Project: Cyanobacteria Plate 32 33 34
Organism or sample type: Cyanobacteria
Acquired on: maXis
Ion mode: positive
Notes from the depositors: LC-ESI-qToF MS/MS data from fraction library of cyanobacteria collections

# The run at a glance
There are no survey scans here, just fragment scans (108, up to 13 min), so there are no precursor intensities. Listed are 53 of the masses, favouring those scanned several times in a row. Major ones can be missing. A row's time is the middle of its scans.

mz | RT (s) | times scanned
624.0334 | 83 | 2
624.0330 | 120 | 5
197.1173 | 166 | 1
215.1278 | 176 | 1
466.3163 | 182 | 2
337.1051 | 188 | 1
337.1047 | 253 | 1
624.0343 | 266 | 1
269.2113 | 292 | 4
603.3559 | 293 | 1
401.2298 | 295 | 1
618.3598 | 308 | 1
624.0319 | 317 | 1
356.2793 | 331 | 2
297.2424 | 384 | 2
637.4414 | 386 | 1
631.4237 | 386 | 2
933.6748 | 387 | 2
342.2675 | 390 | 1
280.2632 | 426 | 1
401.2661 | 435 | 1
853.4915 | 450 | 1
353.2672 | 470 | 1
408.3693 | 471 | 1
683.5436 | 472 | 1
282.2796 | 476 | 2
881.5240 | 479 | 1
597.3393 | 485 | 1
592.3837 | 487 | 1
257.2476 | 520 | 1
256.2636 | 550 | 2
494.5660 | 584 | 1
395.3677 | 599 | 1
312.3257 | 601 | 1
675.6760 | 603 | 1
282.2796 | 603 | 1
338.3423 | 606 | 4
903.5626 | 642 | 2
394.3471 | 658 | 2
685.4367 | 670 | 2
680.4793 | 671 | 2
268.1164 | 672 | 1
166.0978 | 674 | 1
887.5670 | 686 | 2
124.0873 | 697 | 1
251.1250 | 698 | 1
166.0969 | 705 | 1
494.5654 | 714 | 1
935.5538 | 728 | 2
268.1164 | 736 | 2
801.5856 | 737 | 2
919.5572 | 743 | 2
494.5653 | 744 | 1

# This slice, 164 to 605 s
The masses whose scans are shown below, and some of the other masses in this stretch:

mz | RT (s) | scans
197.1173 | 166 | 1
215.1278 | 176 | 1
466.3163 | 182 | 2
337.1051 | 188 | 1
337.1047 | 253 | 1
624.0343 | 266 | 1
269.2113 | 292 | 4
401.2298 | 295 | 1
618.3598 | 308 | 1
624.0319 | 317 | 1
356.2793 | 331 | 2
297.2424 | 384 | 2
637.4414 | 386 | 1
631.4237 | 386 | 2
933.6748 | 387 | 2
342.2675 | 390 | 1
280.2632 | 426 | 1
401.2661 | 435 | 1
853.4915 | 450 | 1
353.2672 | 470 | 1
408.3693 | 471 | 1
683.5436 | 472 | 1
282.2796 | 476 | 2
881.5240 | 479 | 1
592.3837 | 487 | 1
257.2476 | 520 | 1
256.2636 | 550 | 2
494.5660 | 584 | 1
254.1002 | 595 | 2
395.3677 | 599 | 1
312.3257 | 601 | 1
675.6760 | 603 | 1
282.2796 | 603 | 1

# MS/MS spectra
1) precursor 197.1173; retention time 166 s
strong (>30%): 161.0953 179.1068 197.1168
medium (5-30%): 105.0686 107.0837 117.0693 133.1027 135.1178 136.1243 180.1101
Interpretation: [M+H]+ of C11H16O3, probably Loliolide, CC1(C)CC(O)CC2(C)OC(=O)C=C12. (p = 0.81).
Peak formulas, by exact mass:
- 117.0693 = C9H9+
- 135.1178 = C10H15+
- 161.0953 = C11H13O+
- 179.1068 = C11H15O2+
- 197.1168 = C11H17O3+ (precursor)
Chance of each structure for C11H16O3 [M+H]+:
- Loliolide, CC1(C)CC(O)CC2(C)OC(=O)C=C12 0.81
- something else 0.19

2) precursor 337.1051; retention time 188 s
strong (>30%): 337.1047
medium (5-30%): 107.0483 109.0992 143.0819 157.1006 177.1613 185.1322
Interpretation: Tentative composition C18H18NaO5+. (p = 0.50).
Peak formulas, by exact mass:
- 107.0483 = C7H7O+
- 157.1006 = C12H13+
- 185.1322 = C14H17+
- 337.1047 = C18H18NaO5+ (precursor)

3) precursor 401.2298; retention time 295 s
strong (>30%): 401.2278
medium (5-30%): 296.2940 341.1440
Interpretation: The ion is C22H34NaO5+. This ion alone may not settle the call.

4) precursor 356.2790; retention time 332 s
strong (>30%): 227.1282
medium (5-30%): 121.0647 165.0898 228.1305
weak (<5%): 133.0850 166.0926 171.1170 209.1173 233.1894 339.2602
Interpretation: [M+NH4]+ of C20H34O4; best candidate, uncertain: CC(C)(C)CC(C)(C)c1ccc(OCCOCCOCCO)cc1. (p = 0.62).
Peak formulas, by exact mass:
- 121.0647 = C8H9O+
- 165.0898 = C10H13O2+
- 227.1282 = C12H19O4+
Chance of each structure for C20H34O4 [M+NH4]+:
- CC(C)(C)CC(C)(C)c1ccc(OCCOCCOCCO)cc1 0.62
- CCCCCC(C)(C)c1ccc(OCCOCCOCCO)cc1 0.06
- something else 0.32

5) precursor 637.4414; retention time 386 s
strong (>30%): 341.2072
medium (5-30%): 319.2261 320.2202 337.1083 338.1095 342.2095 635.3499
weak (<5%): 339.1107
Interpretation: Tentative composition C35H61N2O8+. (p = 0.81).
Peak formulas, by exact mass:
- 319.2261 = C20H31O3+
- 320.2202 = C19H30NO3+
- 337.1083 = C20H17O5+
- 341.2072 = C17H29N2O5+

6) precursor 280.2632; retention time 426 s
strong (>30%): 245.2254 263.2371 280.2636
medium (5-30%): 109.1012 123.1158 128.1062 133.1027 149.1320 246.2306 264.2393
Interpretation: Likely the lipid FA 18:2 amide (C18H33NO, [M+H]+). (p = 0.78).
Peak formulas, by exact mass:
- 109.1012 = C8H13+
- 123.1158 = C9H15+
- 128.1062 = C7H14NO+
- 149.1320 = C11H17+
- 245.2254 = C18H29+
- 263.2371 = C18H31O+
- 280.2636 = C18H34NO+ (precursor)

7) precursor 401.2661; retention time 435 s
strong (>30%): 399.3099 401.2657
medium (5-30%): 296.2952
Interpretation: The ion is C23H38NaO4+. This ion alone may not settle the call.

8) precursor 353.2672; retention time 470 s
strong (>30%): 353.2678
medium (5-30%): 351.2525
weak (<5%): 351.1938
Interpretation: Tentative composition C19H38NaO4+. A better scan would help confirm this.

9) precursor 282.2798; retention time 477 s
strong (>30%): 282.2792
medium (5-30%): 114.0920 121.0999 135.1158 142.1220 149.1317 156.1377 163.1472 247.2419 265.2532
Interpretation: A weak lead: FA 18:1 amide, C18H35NO, [M+H]+. (p = 0.52).
Peak formulas, by exact mass:
- 114.0920 = C6H12NO+
- 135.1158 = C10H15+
- 142.1220 = C8H16NO+
- 149.1317 = C11H17+
- 156.1377 = C9H18NO+
- 247.2419 = C18H31+
- 265.2532 = C18H33O+
- 282.2792 = C18H36NO+ (precursor)

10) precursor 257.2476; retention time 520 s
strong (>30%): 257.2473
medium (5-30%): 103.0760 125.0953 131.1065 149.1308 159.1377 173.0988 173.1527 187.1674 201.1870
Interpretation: The ion is C16H33O2+. A better scan would help confirm this.

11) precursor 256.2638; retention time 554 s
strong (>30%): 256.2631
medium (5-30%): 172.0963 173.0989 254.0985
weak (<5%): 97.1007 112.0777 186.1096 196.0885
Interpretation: Tentative composition C16H34NO+.

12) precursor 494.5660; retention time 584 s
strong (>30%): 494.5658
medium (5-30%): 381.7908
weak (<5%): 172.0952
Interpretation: The ion is C34H72N+. A better scan would help confirm this.

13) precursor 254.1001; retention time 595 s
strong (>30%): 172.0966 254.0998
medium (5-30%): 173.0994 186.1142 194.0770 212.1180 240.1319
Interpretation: Ion C10H17NNaO5+, likely [M+Na]+ of C10H17NO5; structure open. A better scan would help confirm this. (p = 0.73).
Peak formulas, by exact mass:
- 172.0966 = C8H14NO3+
- 254.0998 = C10H17NNaO5+ (precursor)
Chance of each structure for C10H17NO5 [M+Na]+:
- 2-[acetyl(2-acetyloxyethyl)amino]ethyl acetate, CC(=O)OCCN(CCOC(C)=O)C(C)=O 0.33
- something else 0.67

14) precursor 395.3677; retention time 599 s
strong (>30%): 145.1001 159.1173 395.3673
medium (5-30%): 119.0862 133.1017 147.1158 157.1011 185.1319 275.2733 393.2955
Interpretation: Tentative composition C29H47+. (p = 0.79).
Peak formulas, by exact mass:
- 119.0862 = C9H11+
- 133.1017 = C10H13+
- 145.1001 = C11H13+
- 147.1158 = C11H15+
- 157.1011 = C12H13+
- 159.1173 = C12H15+
- 185.1319 = C14H17+
- 275.2733 = C20H35+
- 395.3673 = C29H47+ (precursor)

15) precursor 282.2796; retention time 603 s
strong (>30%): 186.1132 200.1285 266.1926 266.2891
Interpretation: The ion is C18H36NO+. Much of the strong signal is not assigned to this ion.

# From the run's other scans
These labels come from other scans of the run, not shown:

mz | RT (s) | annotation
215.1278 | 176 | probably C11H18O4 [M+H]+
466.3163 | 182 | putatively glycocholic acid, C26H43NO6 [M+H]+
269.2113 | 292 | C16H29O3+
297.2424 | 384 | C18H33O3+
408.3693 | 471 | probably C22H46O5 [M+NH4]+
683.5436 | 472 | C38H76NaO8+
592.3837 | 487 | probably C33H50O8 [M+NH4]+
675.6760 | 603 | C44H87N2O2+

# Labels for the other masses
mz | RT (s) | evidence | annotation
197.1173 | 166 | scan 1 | likely Loliolide, C11H16O3 [M+H]+
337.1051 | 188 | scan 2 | tentatively C18H18NaO5+
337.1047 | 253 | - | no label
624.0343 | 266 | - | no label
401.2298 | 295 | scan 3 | probably C22H34NaO5+
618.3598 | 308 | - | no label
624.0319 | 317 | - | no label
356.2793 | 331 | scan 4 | tentatively CC(C)(C)CC(C)(C)c1ccc(OCCOCCOCCO)cc1, C20H34O4 [M+NH4]+, usually a lab contaminant
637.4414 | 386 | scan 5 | tentatively C35H61N2O8+
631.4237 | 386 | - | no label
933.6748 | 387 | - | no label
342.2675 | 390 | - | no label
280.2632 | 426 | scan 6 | likely FA 18:2 amide, C18H33NO [M+H]+
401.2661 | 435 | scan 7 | probably C23H38NaO4+
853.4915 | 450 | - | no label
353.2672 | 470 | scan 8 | tentatively C19H38NaO4+
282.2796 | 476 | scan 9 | tentatively FA 18:1 amide, C18H35NO [M+H]+, usually a lab contaminant
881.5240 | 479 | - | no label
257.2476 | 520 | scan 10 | probably C16H33O2+
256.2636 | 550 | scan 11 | tentatively C16H34NO+
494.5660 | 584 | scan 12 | probably C34H72N+
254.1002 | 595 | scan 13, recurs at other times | probably C10H17NO5 [M+Na]+ (perhaps background, or a peak's tail)
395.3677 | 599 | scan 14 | tentatively C29H47+
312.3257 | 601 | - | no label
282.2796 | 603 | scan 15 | probably C18H36NO+ (the spectrum may be mixed)